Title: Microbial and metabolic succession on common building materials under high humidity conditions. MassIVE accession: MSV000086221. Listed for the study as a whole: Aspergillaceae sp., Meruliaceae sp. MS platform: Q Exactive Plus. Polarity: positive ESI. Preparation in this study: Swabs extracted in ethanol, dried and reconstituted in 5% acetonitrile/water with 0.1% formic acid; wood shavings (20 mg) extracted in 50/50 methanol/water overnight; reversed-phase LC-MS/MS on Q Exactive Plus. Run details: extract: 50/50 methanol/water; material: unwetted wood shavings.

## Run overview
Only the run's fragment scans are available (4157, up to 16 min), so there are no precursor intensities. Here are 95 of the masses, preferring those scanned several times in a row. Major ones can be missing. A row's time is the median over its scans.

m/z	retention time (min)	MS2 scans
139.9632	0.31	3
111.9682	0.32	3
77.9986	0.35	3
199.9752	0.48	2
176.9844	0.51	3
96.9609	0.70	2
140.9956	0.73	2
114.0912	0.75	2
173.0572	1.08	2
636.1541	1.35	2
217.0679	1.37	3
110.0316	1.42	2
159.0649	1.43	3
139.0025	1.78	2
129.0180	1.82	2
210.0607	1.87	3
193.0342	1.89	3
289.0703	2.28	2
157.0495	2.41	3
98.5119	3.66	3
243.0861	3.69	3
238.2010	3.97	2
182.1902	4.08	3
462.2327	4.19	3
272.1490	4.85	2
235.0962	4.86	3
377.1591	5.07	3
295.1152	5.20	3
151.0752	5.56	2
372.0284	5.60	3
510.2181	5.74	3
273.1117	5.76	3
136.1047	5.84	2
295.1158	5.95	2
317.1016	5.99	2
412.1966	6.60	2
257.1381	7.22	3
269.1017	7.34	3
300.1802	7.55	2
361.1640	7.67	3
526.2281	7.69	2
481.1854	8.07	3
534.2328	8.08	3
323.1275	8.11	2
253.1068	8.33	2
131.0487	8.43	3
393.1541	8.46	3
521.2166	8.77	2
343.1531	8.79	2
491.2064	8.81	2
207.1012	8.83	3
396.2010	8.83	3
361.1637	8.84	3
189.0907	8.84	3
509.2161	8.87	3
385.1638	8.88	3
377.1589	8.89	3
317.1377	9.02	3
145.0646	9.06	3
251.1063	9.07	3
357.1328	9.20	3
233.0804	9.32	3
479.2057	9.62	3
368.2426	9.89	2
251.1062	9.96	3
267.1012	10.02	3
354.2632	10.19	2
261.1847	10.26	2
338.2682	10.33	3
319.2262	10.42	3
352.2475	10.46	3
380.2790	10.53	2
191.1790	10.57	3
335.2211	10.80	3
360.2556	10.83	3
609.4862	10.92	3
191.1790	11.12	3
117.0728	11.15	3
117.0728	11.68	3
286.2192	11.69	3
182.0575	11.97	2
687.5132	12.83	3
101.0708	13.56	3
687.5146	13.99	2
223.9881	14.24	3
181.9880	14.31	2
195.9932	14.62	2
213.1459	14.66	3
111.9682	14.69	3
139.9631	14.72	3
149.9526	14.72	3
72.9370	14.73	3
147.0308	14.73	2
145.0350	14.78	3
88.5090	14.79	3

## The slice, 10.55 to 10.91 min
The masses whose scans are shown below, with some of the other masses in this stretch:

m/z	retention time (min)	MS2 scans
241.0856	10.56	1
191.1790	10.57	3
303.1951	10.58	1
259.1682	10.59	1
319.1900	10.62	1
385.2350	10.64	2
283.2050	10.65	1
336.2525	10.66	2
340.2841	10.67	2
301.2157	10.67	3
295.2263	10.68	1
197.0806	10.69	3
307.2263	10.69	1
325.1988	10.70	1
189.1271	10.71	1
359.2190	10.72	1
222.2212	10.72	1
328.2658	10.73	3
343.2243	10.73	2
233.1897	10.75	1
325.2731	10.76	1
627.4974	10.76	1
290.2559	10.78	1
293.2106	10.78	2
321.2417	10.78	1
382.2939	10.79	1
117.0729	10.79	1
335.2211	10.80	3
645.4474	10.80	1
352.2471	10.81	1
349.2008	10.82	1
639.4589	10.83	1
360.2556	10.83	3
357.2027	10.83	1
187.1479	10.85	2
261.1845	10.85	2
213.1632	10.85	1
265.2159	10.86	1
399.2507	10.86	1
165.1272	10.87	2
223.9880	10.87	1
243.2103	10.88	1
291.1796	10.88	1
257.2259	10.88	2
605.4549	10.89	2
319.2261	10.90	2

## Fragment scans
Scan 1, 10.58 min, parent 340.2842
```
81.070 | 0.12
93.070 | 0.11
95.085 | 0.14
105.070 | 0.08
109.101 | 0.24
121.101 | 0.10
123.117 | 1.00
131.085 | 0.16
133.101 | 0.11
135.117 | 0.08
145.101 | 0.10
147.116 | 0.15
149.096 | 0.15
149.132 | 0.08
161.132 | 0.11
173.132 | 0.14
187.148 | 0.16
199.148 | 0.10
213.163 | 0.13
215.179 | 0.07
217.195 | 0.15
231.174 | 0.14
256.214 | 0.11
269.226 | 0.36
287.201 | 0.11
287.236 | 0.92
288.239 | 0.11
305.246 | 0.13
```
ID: C20H38NO3+; most likely C20H34O3 as [M+NH4]+. No structure assigned. (p = 0.93).
Peak formulas, by exact mass:
- m/z 81.070 C6H9+
- m/z 93.070 C7H9+
- m/z 95.085 C7H11+
- m/z 105.070 C8H9+
- m/z 109.101 C8H13+
- m/z 121.101 C9H13+
- m/z 123.117 C9H15+
- m/z 131.085 C10H11+
- m/z 133.101 C10H13+
- m/z 135.117 C10H15+
- m/z 145.101 C11H13+
- m/z 147.116 C11H15+
- m/z 149.096 C10H13O+
- m/z 149.132 C11H17+
- m/z 161.132 C12H17+
- m/z 173.132 C13H17+
- m/z 187.148 C14H19+
- m/z 269.226 C20H29+
- m/z 287.236 C20H31O+ loss of 2 H2O + NH3
- m/z 305.246 C20H33O2+ loss of H2O + NH3

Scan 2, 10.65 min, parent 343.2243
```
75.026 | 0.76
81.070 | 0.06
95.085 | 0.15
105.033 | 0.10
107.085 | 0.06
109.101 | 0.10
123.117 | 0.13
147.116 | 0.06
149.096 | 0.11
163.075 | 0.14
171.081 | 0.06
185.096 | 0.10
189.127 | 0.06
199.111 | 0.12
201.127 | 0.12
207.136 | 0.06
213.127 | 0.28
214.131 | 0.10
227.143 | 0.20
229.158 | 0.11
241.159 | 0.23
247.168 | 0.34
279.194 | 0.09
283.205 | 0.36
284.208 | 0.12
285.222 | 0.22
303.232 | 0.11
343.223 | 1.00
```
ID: The ion is C20H32NaO3+. This ion alone may not settle the call. (p = 0.97).
Peak formulas, by exact mass:
- m/z 81.070 C6H9+
- m/z 95.085 C7H11+
- m/z 105.033 C7H5O+
- m/z 107.085 C8H11+
- m/z 109.101 C8H13+
- m/z 123.117 C9H15+
- m/z 147.116 C11H15+
- m/z 149.096 C10H13O+
- m/z 163.075 C10H11O2+
- m/z 171.081 C12H11O+
- m/z 185.096 C13H13O+
- m/z 189.127 C13H17O+
- m/z 201.127 C14H17O+
- m/z 207.136 C11H20NaO2+
- m/z 229.158 C16H21O+
- m/z 241.159 C17H21O+
- m/z 247.168 C16H23O2+ loss of C4H9NaO
- m/z 283.205 C20H27O+
- m/z 285.222 C20H29O+
- m/z 303.232 C20H31O2+ loss of HNaO
- m/z 343.223 precursor

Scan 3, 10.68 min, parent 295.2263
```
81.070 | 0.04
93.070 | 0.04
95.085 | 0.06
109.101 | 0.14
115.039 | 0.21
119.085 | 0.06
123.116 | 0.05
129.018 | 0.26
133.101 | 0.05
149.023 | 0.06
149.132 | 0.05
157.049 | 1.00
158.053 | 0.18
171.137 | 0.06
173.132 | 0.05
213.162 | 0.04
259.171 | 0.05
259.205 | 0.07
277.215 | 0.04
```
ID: The ion is C18H31O3+. This scan alone may not settle the call. Much of the strong signal is not assigned to this ion.

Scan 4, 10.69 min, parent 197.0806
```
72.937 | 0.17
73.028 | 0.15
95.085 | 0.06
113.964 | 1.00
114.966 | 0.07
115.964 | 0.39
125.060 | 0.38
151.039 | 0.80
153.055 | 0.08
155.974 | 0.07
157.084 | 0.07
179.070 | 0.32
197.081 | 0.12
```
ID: C10H13O4+; most likely C10H12O4 as [M+H]+. No structure assigned. (p = 0.94). Likely class: Organooxygen compounds.
Peak formulas, by exact mass:
- m/z 73.028 C3H5O2+
- m/z 95.085 C7H11+
- m/z 125.060 C7H9O2+ loss of C3H4O2
- m/z 151.039 C8H7O3+ loss of C2H6O
- m/z 153.055 C8H9O3+ loss of C2H4O
- m/z 179.070 C10H11O3+ loss of H2O
- m/z 197.081 precursor
Chance of each structure for C10H12O4 [M+H]+:
- beta-Hydroxypropiovanillone, COc1cc(C(=O)CCO)ccc1O 35%
- 3-hydroxy-1-(3-hydroxy-4-methoxyphenyl)propan-1-one, COc1ccc(C(=O)CCO)cc1O 4%
- none of these 61%

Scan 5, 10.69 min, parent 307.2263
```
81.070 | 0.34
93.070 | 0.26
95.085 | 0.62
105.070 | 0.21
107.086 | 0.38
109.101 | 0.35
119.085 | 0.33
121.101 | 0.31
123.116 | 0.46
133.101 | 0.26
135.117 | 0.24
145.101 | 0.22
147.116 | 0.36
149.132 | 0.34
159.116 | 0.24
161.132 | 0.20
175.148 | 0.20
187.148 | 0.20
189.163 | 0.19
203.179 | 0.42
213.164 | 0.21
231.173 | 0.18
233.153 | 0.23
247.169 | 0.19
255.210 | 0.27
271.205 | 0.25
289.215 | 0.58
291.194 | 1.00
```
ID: C19H31O3+; most likely C19H30O3 as [M+H]+. No structure assigned. (p = 0.85).
Peak formulas, by exact mass:
- m/z 81.070 C6H9+
- m/z 93.070 C7H9+
- m/z 95.085 C7H11+
- m/z 105.070 C8H9+
- m/z 107.086 C8H11+
- m/z 109.101 C8H13+
- m/z 119.085 C9H11+
- m/z 121.101 C9H13+
- m/z 123.116 C9H15+
- m/z 133.101 C10H13+
- m/z 135.117 C10H15+
- m/z 145.101 C11H13+
- m/z 147.116 C11H15+
- m/z 149.132 C11H17+
- m/z 159.116 C12H15+
- m/z 161.132 C12H17+
- m/z 175.148 C13H19+
- m/z 187.148 C14H19+
- m/z 189.163 C14H21+
- m/z 203.179 C15H23+
- m/z 213.164 C16H21+
- m/z 231.173 C16H23O+ loss of C3H8O2
- m/z 233.153 C15H21O2+ loss of C4H10O
- m/z 247.169 C16H23O2+ loss of C3H8O
- m/z 271.205 C19H27O+ loss of 2 H2O
- m/z 289.215 C19H29O2+ loss of H2O
- m/z 291.194 C18H27O3+ loss of CH4
Chance of each structure for C19H30O3 [M+H]+:
- Oxandrolone, CC12COC(=O)CC1CCC1C2CCC2(C)C1CCC2(C)O 44%
- none of these 56%

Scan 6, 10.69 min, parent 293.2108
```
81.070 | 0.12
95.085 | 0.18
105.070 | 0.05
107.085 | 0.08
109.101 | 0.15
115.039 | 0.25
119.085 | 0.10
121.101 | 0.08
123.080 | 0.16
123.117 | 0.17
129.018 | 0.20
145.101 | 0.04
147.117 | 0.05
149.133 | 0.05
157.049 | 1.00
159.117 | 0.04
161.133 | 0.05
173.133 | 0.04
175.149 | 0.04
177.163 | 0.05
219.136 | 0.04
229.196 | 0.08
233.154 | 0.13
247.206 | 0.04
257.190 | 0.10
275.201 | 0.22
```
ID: The ion is C18H29O3+. This scan alone may not settle the call. (p = 0.96).
Peak formulas, by exact mass:
- m/z 81.070 C6H9+
- m/z 95.085 C7H11+
- m/z 105.070 C8H9+
- m/z 107.085 C8H11+
- m/z 109.101 C8H13+
- m/z 115.039 C5H7O3+
- m/z 119.085 C9H11+
- m/z 121.101 C9H13+
- m/z 123.080 C8H11O+
- m/z 123.117 C9H15+
- m/z 145.101 C11H13+
- m/z 147.117 C11H15+
- m/z 149.133 C11H17+
- m/z 159.117 C12H15+
- m/z 161.133 C12H17+
- m/z 173.133 C13H17+
- m/z 175.149 C13H19+
- m/z 177.163 C13H21+
- m/z 229.196 C17H25+ loss of CH2O2 + H2O
- m/z 233.154 C15H21O2+ loss of C3H8O
- m/z 247.206 C17H27O+ loss of CH2O2
- m/z 257.190 C18H25O+ loss of 2 H2O
- m/z 275.201 C18H27O2+ loss of H2O

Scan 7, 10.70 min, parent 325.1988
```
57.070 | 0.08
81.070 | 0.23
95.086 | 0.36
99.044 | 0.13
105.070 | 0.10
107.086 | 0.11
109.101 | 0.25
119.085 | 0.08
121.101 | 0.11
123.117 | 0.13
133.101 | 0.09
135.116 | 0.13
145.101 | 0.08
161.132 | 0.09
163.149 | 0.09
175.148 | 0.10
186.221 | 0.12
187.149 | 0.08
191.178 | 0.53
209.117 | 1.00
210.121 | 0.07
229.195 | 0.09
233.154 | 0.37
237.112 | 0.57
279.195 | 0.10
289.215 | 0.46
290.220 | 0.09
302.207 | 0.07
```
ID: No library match. Formula: undetermined. Fragments with one fitting formula: 161.132 C12H17+, 145.101 C11H13+, 135.116 C10H15+, 133.101 C10H13+, 123.117 C9H15+, 121.101 C9H13+, 119.085 C9H11+, 109.101 C8H13+, 107.086 C8H11+, 105.070 C8H9+, 99.044 C5H7O2+, 95.086 C7H11+, 81.070 C6H9+, 57.070 C4H9+.

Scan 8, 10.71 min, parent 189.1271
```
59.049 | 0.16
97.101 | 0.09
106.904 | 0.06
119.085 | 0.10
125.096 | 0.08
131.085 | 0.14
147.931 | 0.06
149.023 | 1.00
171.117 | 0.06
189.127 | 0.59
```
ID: Ion formula probably C13H17O+.

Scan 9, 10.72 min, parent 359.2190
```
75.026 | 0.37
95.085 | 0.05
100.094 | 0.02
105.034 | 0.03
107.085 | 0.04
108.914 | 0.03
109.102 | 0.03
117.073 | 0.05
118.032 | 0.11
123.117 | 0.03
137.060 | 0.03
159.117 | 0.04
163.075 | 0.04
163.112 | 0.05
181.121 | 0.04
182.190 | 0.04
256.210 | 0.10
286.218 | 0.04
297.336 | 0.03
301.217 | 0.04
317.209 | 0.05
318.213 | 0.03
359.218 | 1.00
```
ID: Ion formula probably C17H36KO5+. This ion alone may not settle the call.

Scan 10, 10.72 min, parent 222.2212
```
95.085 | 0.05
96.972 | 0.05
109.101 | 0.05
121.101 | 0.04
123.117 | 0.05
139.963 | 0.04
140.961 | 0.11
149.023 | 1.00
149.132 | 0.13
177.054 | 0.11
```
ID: C15H28N+; most likely C15H24 as [M+NH4]+. No structure assigned. Much of the strong signal is not assigned to this ion.

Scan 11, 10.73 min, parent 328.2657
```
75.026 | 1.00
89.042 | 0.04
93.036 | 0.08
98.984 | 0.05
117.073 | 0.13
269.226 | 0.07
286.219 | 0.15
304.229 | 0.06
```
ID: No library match. Tentative formulas, best first: C19H38NOS+, score 0.08. Neutral losses: C3H6 to 286.219.

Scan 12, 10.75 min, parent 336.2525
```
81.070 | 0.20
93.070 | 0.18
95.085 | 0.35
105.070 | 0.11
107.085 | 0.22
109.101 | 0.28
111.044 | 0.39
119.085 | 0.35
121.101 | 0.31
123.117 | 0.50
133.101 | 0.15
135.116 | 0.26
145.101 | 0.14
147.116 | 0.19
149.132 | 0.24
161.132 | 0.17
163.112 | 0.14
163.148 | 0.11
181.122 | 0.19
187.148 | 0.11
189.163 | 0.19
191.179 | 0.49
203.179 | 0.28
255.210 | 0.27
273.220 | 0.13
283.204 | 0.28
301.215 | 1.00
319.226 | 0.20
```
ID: The ion is C20H34NO3+. (p = 1.00).
Peak formulas, by exact mass:
- m/z 81.070 C6H9+
- m/z 93.070 C7H9+
- m/z 95.085 C7H11+
- m/z 105.070 C8H9+
- m/z 107.085 C8H11+
- m/z 109.101 C8H13+
- m/z 111.044 C6H7O2+
- m/z 119.085 C9H11+
- m/z 121.101 C9H13+
- m/z 123.117 C9H15+
- m/z 133.101 C10H13+
- m/z 135.116 C10H15+
- m/z 145.101 C11H13+
- m/z 147.116 C11H15+
- m/z 149.132 C11H17+
- m/z 161.132 C12H17+
- m/z 163.112 C11H15O+
- m/z 163.148 C12H19+
- m/z 181.122 C11H17O2+
- m/z 187.148 C14H19+
- m/z 189.163 C14H21+
- m/z 191.179 C14H23+
- m/z 203.179 C15H23+
- m/z 255.210 C19H27+
- m/z 273.220 C19H29O+ loss of CH5NO2
- m/z 301.215 C20H29O2+ loss of H2O + NH3
- m/z 319.226 C20H31O3+ loss of NH3

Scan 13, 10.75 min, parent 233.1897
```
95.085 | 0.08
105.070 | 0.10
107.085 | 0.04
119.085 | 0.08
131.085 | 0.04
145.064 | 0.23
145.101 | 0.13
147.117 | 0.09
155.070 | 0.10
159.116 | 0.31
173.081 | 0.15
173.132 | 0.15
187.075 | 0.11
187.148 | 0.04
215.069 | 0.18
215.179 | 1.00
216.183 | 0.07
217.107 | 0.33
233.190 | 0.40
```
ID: The ion is C16H25O+. (p = 1.00).
Peak formulas, by exact mass:
- m/z 95.085 C7H11+
- m/z 105.070 C8H9+
- m/z 107.085 C8H11+
- m/z 119.085 C9H11+
- m/z 131.085 C10H11+
- m/z 145.101 C11H13+ loss of C5H12O
- m/z 147.117 C11H15+ loss of C5H10O
- m/z 159.116 C12H15+ loss of C4H10O
- m/z 173.132 C13H17+ loss of C3H8O
- m/z 187.148 C14H19+ loss of C2H6O
- m/z 215.179 C16H23+ loss of H2O
- m/z 233.190 precursor

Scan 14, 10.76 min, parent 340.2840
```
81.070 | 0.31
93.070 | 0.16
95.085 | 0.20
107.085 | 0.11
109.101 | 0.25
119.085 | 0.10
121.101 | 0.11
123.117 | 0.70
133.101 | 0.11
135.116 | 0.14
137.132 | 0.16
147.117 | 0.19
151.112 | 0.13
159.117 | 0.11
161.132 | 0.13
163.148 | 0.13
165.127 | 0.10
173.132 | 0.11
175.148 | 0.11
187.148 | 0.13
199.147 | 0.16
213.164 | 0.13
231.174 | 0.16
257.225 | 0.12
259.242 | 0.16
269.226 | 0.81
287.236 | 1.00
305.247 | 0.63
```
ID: C20H38NO3+; most likely C20H34O3 as [M+NH4]+. No structure assigned. (p = 0.95).
Peak formulas, by exact mass:
- m/z 81.070 C6H9+
- m/z 93.070 C7H9+
- m/z 95.085 C7H11+
- m/z 107.085 C8H11+
- m/z 109.101 C8H13+
- m/z 119.085 C9H11+
- m/z 121.101 C9H13+
- m/z 123.117 C9H15+
- m/z 133.101 C10H13+
- m/z 135.116 C10H15+
- m/z 137.132 C10H17+
- m/z 147.117 C11H15+
- m/z 151.112 C10H15O+
- m/z 159.117 C12H15+
- m/z 161.132 C12H17+
- m/z 163.148 C12H19+
- m/z 165.127 C11H17O+
- m/z 173.132 C13H17+
- m/z 175.148 C13H19+
- m/z 187.148 C14H19+
- m/z 257.225 C19H29+
- m/z 259.242 C19H31+
- m/z 269.226 C20H29+
- m/z 287.236 C20H31O+ loss of 2 H2O + NH3
- m/z 305.247 C20H33O2+ loss of H2O + NH3

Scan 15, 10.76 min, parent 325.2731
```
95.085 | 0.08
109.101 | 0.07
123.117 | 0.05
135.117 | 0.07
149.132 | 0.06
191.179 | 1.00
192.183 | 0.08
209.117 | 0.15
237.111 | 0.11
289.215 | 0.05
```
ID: C20H37O3+; most likely C20H36O3 as [M+H]+. No structure assigned. (p = 0.76).
Peak formulas, by exact mass:
- m/z 95.085 C7H11+
- m/z 109.101 C8H13+
- m/z 123.117 C9H15+
- m/z 135.117 C10H15+
- m/z 149.132 C11H17+
- m/z 191.179 C14H23+
Chance of each structure for C20H36O3 [M+H]+:
- CC(=CCO)C(O)CC1C(C)(O)CCC2C(C)(C)CCCC21C 6%
- CC1CCC2C(C)(C)CCCC2(C)C1(O)CC(=O)OC(C)(C)C 5%
- none of these 89%

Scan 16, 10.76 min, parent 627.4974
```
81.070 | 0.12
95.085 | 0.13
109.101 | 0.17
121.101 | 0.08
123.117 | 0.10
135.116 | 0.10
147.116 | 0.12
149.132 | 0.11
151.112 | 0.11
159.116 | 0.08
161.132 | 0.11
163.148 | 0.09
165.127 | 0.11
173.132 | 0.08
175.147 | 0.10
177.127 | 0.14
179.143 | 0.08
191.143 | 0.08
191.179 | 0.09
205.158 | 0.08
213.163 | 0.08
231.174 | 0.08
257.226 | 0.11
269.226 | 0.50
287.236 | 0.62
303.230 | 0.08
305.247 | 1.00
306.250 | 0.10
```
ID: Ion formula probably C40H67O5+. (p = 0.85).
Peak formulas, by exact mass:
- m/z 81.070 C6H9+
- m/z 95.085 C7H11+
- m/z 109.101 C8H13+
- m/z 121.101 C9H13+
- m/z 123.117 C9H15+
- m/z 135.116 C10H15+
- m/z 147.116 C11H15+
- m/z 149.132 C11H17+
- m/z 151.112 C10H15O+
- m/z 159.116 C12H15+
- m/z 161.132 C12H17+
- m/z 163.148 C12H19+
- m/z 165.127 C11H17O+
- m/z 173.132 C13H17+
- m/z 175.147 C13H19+
- m/z 177.127 C12H17O+
- m/z 179.143 C12H19O+
- m/z 191.143 C13H19O+
- m/z 191.179 C14H23+
- m/z 205.158 C14H21O+
- m/z 213.163 C16H21+
- m/z 231.174 C16H23O+
- m/z 257.226 C19H29+
- m/z 269.226 C20H29+
- m/z 287.236 C20H31O+
- m/z 303.230 C20H31O2+
- m/z 305.247 C20H33O2+
Chance of each structure for C40H66O5 [M+H]+:
- 2-methoxy-12-methyloctadec-17-en-5-ynoyl anhydride, C=CCCCCC(C)CCCCCC#CCCC(OC)C(=O)OC(=O)C(CCC#CCCCCCC(C)CCCCC=C)OC 19%
- none of these 81%

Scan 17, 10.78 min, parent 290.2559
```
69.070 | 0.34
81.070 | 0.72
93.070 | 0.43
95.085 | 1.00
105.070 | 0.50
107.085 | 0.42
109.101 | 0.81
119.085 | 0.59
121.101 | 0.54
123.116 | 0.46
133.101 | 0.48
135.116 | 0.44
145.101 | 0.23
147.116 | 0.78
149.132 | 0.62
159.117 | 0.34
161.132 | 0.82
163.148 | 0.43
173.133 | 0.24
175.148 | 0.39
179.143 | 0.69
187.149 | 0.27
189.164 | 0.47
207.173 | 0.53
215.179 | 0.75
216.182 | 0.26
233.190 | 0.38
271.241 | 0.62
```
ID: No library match. Formula: undetermined. Fragments with one fitting formula: 123.116 C9H15+, 109.101 C8H13+, 95.085 C7H11+, 81.070 C6H9+, 69.070 C5H9+.

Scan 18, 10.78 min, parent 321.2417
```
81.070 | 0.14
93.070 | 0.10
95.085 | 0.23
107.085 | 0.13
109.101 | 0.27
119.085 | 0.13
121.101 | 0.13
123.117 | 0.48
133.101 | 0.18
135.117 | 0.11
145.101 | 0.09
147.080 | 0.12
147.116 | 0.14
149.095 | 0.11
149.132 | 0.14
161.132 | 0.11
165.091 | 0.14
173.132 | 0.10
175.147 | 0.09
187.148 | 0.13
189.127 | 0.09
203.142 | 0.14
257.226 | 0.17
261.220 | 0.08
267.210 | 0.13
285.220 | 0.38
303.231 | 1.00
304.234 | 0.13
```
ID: The ion is C20H33O3+. (p = 1.00).
Peak formulas, by exact mass:
- m/z 81.070 C6H9+
- m/z 93.070 C7H9+
- m/z 95.085 C7H11+
- m/z 107.085 C8H11+
- m/z 109.101 C8H13+
- m/z 119.085 C9H11+
- m/z 121.101 C9H13+
- m/z 123.117 C9H15+
- m/z 133.101 C10H13+
- m/z 135.117 C10H15+
- m/z 145.101 C11H13+
- m/z 147.080 C10H11O+
- m/z 147.116 C11H15+
- m/z 149.095 C10H13O+
- m/z 149.132 C11H17+
- m/z 161.132 C12H17+
- m/z 165.091 C10H13O2+
- m/z 173.132 C13H17+
- m/z 175.147 C13H19+
- m/z 187.148 C14H19+
- m/z 189.127 C13H17O+
- m/z 203.142 C14H19O+
- m/z 257.226 C19H29+ loss of CH2O2 + H2O
- m/z 261.220 C18H29O+ loss of C2H4O2
- m/z 267.210 C20H27+ loss of 3 H2O
- m/z 285.220 C20H29O+ loss of 2 H2O
- m/z 303.231 C20H31O2+ loss of H2O

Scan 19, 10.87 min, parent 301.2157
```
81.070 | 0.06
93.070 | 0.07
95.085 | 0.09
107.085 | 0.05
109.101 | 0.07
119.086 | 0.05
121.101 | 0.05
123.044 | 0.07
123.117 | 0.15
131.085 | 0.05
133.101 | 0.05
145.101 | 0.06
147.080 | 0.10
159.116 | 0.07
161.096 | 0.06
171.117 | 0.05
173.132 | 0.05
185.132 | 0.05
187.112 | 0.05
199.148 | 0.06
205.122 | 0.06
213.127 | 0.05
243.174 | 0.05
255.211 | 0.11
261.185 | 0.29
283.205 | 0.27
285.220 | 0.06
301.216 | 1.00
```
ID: The ion is C20H29O2+. (p = 1.00).
Peak formulas, by exact mass:
- m/z 81.070 C6H9+
- m/z 93.070 C7H9+
- m/z 95.085 C7H11+
- m/z 107.085 C8H11+
- m/z 109.101 C8H13+
- m/z 119.086 C9H11+
- m/z 121.101 C9H13+
- m/z 123.044 C7H7O2+
- m/z 123.117 C9H15+
- m/z 131.085 C10H11+
- m/z 133.101 C10H13+
- m/z 145.101 C11H13+
- m/z 147.080 C10H11O+
- m/z 159.116 C12H15+
- m/z 161.096 C11H13O+
- m/z 171.117 C13H15+
- m/z 173.132 C13H17+
- m/z 185.132 C14H17+
- m/z 187.112 C13H15O+
- m/z 199.148 C15H19+
- m/z 205.122 C13H17O2+ loss of C7H12
- m/z 213.127 C15H17O+ loss of C5H12O
- m/z 243.174 C17H23O+ loss of C3H6O
- m/z 255.211 C19H27+ loss of CH2O2
- m/z 261.185 C17H25O2+ loss of C3H4
- m/z 283.205 C20H27O+ loss of H2O
- m/z 301.216 precursor

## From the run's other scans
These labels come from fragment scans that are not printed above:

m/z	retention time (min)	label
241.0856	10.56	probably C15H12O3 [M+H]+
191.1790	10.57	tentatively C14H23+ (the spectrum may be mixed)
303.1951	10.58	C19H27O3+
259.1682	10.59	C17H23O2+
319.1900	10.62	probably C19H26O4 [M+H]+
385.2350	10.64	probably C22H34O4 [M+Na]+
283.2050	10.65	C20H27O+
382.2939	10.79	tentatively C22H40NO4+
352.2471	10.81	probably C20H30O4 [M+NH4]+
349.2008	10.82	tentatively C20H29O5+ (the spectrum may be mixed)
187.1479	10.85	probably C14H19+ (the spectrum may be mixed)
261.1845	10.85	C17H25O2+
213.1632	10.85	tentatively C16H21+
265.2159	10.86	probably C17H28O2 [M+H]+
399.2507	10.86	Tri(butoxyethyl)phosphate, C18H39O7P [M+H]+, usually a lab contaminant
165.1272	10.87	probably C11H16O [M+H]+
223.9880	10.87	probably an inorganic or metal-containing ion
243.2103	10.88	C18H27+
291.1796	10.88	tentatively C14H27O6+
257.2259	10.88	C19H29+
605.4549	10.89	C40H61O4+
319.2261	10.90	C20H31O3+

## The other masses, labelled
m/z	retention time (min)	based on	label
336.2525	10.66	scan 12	C20H34NO3+
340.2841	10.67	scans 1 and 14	probably C20H34O3 [M+NH4]+
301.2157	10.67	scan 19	C20H29O2+
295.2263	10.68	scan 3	probably C18H31O3+ (the spectrum may be mixed)
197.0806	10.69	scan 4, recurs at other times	probably C10H12O4 [M+H]+ (perhaps background, or a peak's tail)
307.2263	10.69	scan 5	probably C19H30O3 [M+H]+
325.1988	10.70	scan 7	no label
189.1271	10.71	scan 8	tentatively C13H17O+
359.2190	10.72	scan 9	tentatively C17H36KO5+
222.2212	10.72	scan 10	probably C15H24 [M+NH4]+ (the spectrum may be mixed)
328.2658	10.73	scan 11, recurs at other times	no label (perhaps background, or a peak's tail)
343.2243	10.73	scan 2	probably C20H32NaO3+
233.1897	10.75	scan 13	C16H25O+
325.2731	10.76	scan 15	probably C20H36O3 [M+H]+
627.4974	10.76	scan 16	tentatively C40H67O5+
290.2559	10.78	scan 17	no label
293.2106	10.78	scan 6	probably C18H29O3+
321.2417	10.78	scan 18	C20H33O3+
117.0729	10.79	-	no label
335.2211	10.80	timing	probably [M+H]+ of the molecule that gives 352.2471 (C20H30O4)
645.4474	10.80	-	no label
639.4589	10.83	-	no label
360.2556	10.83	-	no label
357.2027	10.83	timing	probably [M+Na]+ of the molecule that gives 352.2471 (C20H30O4)

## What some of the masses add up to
- At 10.81 min, 3 masses probably come from one molecule, C20H30O4: 352.2471 [M+NH4]+, 335.2211 [M+H]+ and 357.2027 [M+Na]+.